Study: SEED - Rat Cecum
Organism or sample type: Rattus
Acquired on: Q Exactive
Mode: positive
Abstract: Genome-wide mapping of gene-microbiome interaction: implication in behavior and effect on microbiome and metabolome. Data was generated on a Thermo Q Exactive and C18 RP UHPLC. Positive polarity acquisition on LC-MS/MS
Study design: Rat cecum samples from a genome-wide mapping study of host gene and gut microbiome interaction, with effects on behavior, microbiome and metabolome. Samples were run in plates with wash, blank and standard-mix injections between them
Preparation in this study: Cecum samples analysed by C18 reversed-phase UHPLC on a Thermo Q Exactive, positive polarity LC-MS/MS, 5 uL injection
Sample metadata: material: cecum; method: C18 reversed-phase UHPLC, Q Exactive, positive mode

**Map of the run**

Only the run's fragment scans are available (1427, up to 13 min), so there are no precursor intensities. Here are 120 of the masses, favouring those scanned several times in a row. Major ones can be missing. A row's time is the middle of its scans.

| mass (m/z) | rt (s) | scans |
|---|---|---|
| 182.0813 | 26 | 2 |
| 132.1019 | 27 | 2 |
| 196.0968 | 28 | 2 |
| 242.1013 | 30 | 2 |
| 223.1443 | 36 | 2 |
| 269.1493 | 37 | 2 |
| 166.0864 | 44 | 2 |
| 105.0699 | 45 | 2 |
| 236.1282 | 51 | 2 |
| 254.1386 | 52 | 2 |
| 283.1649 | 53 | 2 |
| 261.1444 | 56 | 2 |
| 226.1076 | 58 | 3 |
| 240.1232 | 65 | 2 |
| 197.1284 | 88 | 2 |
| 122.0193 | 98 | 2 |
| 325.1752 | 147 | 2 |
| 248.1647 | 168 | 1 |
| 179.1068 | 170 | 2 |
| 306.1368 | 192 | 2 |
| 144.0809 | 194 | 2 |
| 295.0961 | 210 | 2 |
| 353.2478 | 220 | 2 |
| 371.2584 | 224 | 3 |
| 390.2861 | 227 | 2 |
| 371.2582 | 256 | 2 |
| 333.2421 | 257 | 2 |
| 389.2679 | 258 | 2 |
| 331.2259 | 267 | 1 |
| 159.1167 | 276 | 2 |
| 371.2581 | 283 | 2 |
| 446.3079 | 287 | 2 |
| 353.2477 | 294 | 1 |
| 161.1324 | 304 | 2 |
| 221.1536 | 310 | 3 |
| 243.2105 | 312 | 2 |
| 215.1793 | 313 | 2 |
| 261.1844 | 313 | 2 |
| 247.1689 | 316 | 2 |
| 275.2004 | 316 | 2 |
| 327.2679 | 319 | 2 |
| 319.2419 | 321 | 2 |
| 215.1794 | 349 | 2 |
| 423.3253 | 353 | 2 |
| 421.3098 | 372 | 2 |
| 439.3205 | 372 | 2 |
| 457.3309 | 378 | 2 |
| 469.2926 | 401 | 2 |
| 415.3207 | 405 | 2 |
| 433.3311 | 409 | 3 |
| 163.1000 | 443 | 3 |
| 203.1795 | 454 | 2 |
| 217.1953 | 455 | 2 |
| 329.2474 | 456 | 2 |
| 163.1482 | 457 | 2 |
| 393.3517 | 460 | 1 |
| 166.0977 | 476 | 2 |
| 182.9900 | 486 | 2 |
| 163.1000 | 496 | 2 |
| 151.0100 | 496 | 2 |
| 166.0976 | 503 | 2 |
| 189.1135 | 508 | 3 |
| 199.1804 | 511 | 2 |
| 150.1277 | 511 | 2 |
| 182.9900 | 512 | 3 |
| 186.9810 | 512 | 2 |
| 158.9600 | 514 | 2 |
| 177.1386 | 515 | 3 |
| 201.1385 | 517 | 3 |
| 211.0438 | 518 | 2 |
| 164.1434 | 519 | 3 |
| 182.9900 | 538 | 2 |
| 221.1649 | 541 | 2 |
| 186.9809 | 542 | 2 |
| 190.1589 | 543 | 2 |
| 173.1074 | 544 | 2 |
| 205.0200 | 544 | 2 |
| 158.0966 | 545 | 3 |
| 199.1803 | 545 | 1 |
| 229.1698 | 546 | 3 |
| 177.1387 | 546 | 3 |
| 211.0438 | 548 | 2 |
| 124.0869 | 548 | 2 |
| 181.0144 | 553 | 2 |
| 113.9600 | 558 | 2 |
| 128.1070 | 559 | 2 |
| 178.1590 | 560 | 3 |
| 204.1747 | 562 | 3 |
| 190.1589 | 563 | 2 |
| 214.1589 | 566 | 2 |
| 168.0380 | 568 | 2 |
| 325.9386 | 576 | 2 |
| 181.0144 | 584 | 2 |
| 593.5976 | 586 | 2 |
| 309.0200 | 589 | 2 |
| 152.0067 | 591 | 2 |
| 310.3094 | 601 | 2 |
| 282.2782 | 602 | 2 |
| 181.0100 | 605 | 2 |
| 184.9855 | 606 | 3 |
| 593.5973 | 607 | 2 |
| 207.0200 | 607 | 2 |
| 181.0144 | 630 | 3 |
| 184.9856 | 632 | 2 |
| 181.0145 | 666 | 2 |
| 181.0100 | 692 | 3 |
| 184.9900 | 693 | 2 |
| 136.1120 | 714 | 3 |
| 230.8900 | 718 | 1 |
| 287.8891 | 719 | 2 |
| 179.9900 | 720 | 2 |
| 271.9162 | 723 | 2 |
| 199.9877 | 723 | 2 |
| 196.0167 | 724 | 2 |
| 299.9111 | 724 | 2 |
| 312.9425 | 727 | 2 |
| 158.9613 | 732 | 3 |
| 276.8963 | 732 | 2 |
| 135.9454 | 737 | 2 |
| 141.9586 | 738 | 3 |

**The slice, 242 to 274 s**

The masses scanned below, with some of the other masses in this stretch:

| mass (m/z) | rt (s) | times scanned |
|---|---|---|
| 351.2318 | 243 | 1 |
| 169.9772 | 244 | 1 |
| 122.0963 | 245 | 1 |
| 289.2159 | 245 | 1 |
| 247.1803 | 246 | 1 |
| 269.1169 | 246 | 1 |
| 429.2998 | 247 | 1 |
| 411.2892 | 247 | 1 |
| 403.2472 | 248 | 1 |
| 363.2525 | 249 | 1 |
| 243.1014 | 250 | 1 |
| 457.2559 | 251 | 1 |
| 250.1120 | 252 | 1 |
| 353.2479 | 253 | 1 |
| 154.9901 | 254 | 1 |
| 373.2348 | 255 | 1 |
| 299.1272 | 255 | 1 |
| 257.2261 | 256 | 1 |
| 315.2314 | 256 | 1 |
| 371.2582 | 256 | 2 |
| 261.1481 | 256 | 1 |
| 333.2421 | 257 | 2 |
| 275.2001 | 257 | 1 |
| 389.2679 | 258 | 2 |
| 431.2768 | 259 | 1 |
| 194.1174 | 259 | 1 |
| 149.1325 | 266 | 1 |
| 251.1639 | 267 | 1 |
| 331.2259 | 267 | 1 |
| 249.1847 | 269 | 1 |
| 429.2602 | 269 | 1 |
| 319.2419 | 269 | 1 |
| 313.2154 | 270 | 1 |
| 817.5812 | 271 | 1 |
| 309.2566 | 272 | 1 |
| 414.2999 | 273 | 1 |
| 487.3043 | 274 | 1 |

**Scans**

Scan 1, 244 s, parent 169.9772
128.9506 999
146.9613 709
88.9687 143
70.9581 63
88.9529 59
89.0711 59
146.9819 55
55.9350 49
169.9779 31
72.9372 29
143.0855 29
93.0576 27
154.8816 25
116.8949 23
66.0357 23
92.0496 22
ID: Reads as inorganic or metal-containing ion.

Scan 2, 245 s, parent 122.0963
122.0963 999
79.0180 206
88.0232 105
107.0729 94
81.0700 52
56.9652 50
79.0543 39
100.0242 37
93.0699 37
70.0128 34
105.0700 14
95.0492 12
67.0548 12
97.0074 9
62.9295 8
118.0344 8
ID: Likely formula C8H11N ([M+H]+, ion C8H12N+).

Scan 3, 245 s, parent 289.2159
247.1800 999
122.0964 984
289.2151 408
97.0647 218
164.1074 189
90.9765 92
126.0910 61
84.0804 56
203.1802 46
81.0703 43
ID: Ion formula C19H29O2+; adduct and structure open. A better scan would help confirm this. Much of the strong signal is not assigned to this ion.

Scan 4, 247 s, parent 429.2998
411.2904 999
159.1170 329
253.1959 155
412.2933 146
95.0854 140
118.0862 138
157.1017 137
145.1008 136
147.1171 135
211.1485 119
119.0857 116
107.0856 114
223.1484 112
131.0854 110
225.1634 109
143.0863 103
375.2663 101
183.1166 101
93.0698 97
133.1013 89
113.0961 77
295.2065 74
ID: Neutral losses: H2O to 411.2904. Small ions: 159.1170 C12H15+, 157.1017 C12H13+, 147.1171 C11H15+, 145.1008 C11H13+, 133.1013 C10H13+, 131.0854 C10H11+, 119.0857 C9H11+, 118.0862 C5H12NO2+, 113.0961 C7H13O+, 107.0856 C8H11+, 95.0854 C7H11+, 93.0698 C7H9+. Formula: undetermined. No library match.

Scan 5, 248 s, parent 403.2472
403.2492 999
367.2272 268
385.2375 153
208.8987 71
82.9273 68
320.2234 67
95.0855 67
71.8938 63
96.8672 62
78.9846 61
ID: Best ion formula, uncertain: C24H35O5+.
Fragment ions: 403.2492 = C24H35O5+ (precursor); 385.2375 = C24H33O4+ (loss of H2O); 367.2272 = C24H31O3+ (loss of 2 H2O); 95.0855 = C7H11+

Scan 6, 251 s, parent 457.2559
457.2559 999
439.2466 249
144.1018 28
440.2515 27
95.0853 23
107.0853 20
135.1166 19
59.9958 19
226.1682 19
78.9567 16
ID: Likely formula C25H38O6 ([M+Na]+, ion C25H38NaO6+).
Fragment ions: 457.2559 = C25H38NaO6+ (precursor); 439.2466 = C25H36NaO5+ (loss of H2O); 135.1166 = C10H15+; 107.0853 = C8H11+; 95.0853 = C7H11+

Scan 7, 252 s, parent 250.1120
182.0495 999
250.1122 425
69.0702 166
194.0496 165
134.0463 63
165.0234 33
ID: Tentatively N-(3-methylbut-2-enyl)-2-methylsulfanyl-7H-purin-6-amine, CSc1nc(NCC=C(C)C)c2[nH]cnc2n1 (C11H15N5S, [M+H]+).
Fragment ions: 250.1122 = C11H16N5S+ (precursor); 194.0496 = C7H8N5S+ (loss of C4H8); 182.0495 = C6H8N5S+ (loss of C5H8); 134.0463 = C5H4N5+; 69.0702 = C5H9+
Candidates for C11H15N5S [M+H]+, with the chance of each: 0.62 N-(3-methylbut-2-enyl)-2-methylsulfanyl-7H-purin-6-amine, CSc1nc(NCC=C(C)C)c2[nH]cnc2n1; 0.38 not listed

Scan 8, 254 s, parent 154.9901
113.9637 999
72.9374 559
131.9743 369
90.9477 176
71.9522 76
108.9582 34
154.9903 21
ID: Reads as inorganic or metal-containing ion.

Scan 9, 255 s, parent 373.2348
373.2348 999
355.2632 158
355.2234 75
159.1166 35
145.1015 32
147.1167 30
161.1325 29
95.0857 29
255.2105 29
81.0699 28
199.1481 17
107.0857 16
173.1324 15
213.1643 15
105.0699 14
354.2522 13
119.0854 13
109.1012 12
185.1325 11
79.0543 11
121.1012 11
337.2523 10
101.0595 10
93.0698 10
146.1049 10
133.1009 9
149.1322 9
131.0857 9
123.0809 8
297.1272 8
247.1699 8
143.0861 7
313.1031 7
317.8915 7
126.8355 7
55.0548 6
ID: Best ion formula, uncertain: C21H34NaO4+.
Fragment ions: 373.2348 = C21H34NaO4+ (precursor); 355.2234 = C21H32NaO3+ (loss of H2O); 255.2105 = C19H27+; 247.1699 = C16H23O2+; 213.1643 = C16H21+; 199.1481 = C15H19+; 185.1325 = C14H17+; 173.1324 = C13H17+; 161.1325 = C12H17+; 159.1166 = C12H15+; 149.1322 = C11H17+; 147.1167 = C11H15+; 145.1015 = C11H13+; 143.0861 = C11H11+; 133.1009 = C10H13+; 131.0857 = C10H11+; 123.0809 = C8H11O+; 121.1012 = C9H13+; 119.0854 = C9H11+; 109.1012 = C8H13+; 107.0857 = C8H11+; 105.0699 = C8H9+; 101.0595 = C5H9O2+; 95.0857 = C7H11+; 93.0698 = C7H9+; 81.0699 = C6H9+; 79.0543 = C6H7+; 55.0548 = C4H7+
Candidates for C21H34O4 [M+Na]+, with the chance of each: 0.38 Tetrahydrocorticosterone, CC12CC(O)C3C(CCC4CC(O)CCC43C)C1CCC2C(=O)CO; 0.62 not listed

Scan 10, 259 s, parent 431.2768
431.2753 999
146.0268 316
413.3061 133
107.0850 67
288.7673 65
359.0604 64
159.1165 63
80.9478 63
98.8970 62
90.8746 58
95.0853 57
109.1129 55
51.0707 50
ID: Best ion formula, uncertain: C24H40NaO5+. A better scan would help confirm this.

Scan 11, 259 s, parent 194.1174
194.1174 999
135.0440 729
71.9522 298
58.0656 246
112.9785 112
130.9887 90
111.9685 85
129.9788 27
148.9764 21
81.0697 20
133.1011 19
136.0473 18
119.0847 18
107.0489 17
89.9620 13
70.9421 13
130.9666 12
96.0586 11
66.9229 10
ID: Likely formula C11H16NO2 ([M]+, ion C11H16NO2+).
Fragment ions: 194.1174 = C11H16NO2+ (precursor); 135.0440 = C8H7O2+ (loss of C3H9N); 58.0656 = C3H8N+
Candidates for C11H16NO2 [M]+, with the chance of each: 0.48 (4-carboxyphenyl)methyl-trimethylazanium, C[N+](C)(C)Cc1ccc(C(=O)O)cc1; 0.03 (3-carboxyphenyl)methyl-trimethylazanium, C[N+](C)(C)Cc1cccc(C(=O)O)c1; 0.49 not listed

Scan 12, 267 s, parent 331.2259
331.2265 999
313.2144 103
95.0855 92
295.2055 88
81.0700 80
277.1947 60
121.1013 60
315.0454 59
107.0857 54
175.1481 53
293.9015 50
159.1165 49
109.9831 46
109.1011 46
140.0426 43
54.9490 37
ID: Ion formula C21H31O3+; adduct and structure open. A better scan would help confirm this.
Fragment ions: 331.2265 = C21H31O3+ (precursor); 295.2055 = C21H27O+ (loss of 2 H2O); 277.1947 = C21H25+ (loss of 3 H2O); 175.1481 = C13H19+; 159.1165 = C12H15+; 121.1013 = C9H13+; 109.1011 = C8H13+; 107.0857 = C8H11+; 95.0855 = C7H11+; 81.0700 = C6H9+
Candidates, with the chance of each: 0.25 Bezisterim, C#CC1(O)CCC2C3C(O)C=C4CC(O)CCC4(C)C3CCC21C as [M+H]+; 0.10 Alfadolone, CC12CC(=O)C3C(CCC4CC(O)CCC43C)C1CCC2C(=O)CO as [M+H-H2O]+; 0.06 E-volkendousin, CC=C1C(=O)CC2C3CC=C4C(O)C(O)CCC4(C)C3CCC12C as [M+H]+; 0.06 CC(=O)C1(O)CCC2C3CCC4CC(O)CCC4(C)C3C(=O)CC21C as [M+H-H2O]+; 0.53 not listed

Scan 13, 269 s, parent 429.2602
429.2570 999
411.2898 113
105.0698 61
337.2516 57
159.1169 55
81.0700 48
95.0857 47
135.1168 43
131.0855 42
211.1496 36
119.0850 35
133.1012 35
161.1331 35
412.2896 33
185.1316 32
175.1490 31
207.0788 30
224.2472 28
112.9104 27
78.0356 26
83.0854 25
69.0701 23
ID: Small ions: 159.1169 C12H15+, 135.1168 C10H15+, 133.1012 C10H13+, 131.0855 C10H11+, 119.0850 C9H11+, 105.0698 C8H9+, 95.0857 C7H11+, 83.0854 C6H11+, 81.0700 C6H9+, 69.0701 C5H9+. Formula: undetermined. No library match.

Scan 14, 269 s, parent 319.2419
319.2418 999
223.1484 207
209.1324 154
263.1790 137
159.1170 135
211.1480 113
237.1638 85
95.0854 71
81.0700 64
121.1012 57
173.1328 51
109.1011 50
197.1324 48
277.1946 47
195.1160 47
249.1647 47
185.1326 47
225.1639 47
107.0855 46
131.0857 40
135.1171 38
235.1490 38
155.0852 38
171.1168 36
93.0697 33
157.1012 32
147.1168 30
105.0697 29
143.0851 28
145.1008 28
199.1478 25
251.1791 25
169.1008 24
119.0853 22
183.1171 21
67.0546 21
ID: Best ion formula, uncertain: C24H31+.
Fragment ions: 319.2418 = C24H31+ (precursor); 277.1946 = C21H25+ (loss of C3H6); 263.1790 = C20H23+ (loss of C4H8); 251.1791 = C19H23+ (loss of C5H8); 249.1647 = C19H21+ (loss of C5H10); 237.1638 = C18H21+ (loss of C6H10); 235.1490 = C18H19+ (loss of C6H12); 225.1639 = C17H21+ (loss of C7H10); 223.1484 = C17H19+ (loss of C7H12); 211.1480 = C16H19+; 209.1324 = C16H17+; 199.1478 = C15H19+; 197.1324 = C15H17+; 195.1160 = C15H15+; 185.1326 = C14H17+; 183.1171 = C14H15+; 173.1328 = C13H17+; 171.1168 = C13H15+; 169.1008 = C13H13+; 159.1170 = C12H15+; 157.1012 = C12H13+; 155.0852 = C12H11+; 147.1168 = C11H15+; 145.1008 = C11H13+; 143.0851 = C11H11+; 135.1171 = C10H15+; 131.0857 = C10H11+; 121.1012 = C9H13+; 119.0853 = C9H11+; 109.1011 = C8H13+; 107.0855 = C8H11+; 105.0697 = C8H9+; 95.0854 = C7H11+; 93.0697 = C7H9+; 81.0700 = C6H9+; 67.0546 = C5H7+

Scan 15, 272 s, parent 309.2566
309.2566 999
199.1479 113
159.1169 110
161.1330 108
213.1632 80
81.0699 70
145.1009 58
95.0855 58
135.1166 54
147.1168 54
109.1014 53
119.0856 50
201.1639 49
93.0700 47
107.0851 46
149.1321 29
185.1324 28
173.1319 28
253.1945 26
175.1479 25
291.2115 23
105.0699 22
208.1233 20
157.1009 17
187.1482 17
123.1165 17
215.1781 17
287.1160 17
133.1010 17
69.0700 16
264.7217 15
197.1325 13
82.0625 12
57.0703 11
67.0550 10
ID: Best ion formula, uncertain: C23H33+. This ion alone may not settle the call.
Fragment ions: 309.2566 = C23H33+ (precursor); 253.1945 = C19H25+ (loss of C4H8); 213.1632 = C16H21+ (loss of C7H12); 201.1639 = C15H21+; 199.1479 = C15H19+; 197.1325 = C15H17+; 187.1482 = C14H19+; 185.1324 = C14H17+; 175.1479 = C13H19+; 173.1319 = C13H17+; 161.1330 = C12H17+; 159.1169 = C12H15+; 157.1009 = C12H13+; 149.1321 = C11H17+; 147.1168 = C11H15+; 145.1009 = C11H13+; 135.1166 = C10H15+; 133.1010 = C10H13+; 123.1165 = C9H15+; 119.0856 = C9H11+; 109.1014 = C8H13+; 107.0851 = C8H11+; 105.0699 = C8H9+; 95.0855 = C7H11+; 93.0700 = C7H9+; 81.0699 = C6H9+; 69.0700 = C5H9+; 67.0550 = C5H7+; 57.0703 = C4H9+

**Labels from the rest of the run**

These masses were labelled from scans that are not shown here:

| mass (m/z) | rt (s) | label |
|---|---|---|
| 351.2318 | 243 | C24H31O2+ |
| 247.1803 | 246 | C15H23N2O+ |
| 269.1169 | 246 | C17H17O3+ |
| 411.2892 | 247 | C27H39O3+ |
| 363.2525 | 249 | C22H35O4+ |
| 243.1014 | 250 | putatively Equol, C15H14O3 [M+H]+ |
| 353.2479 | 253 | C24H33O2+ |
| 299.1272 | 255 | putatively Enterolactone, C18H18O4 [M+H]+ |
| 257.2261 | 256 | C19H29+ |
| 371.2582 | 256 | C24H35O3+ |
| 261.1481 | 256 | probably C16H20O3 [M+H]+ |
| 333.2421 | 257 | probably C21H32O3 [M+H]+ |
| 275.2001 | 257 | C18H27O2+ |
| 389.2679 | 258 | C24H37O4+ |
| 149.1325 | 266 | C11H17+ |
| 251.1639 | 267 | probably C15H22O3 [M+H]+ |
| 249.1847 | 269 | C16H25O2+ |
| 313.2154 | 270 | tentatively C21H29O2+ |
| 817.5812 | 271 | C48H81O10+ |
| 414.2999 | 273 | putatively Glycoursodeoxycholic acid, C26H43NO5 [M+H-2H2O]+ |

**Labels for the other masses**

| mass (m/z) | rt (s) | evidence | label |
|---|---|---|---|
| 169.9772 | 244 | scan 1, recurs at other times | probably an inorganic or metal-containing ion (perhaps background, or a peak's tail) |
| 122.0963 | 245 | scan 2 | probably C8H11N [M+H]+ |
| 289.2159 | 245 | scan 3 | probably C19H29O2+ (the spectrum may be mixed) |
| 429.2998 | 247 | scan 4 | unknown |
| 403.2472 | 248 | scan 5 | tentatively C24H35O5+ |
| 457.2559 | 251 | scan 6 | probably C25H38O6 [M+Na]+ |
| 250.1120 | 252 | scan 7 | tentatively N-(3-methylbut-2-enyl)-2-methylsulfanyl-7H-purin-6-amine, C11H15N5S [M+H]+ |
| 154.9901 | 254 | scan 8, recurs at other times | probably an inorganic or metal-containing ion (perhaps background, or a peak's tail) |
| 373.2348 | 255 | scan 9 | tentatively C21H34NaO4+ |
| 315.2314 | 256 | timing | probably [M+H-H2O]+ of the molecule that gives 333.2421 (C21H32O3) |
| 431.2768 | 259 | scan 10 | tentatively C24H40NaO5+ |
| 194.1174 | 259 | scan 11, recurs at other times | probably C11H16NO2 [M]+ (perhaps background, or a peak's tail) |
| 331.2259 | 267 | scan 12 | probably C21H31O3+ |
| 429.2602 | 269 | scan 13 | unknown |
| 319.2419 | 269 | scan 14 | tentatively C24H31+ |
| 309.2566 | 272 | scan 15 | tentatively C23H33+ |
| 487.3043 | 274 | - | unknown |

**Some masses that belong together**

- At 257 s, 2 masses probably come from one molecule, C21H32O3: 333.2421 [M+H]+ and 315.2314 [M+H-H2O]+.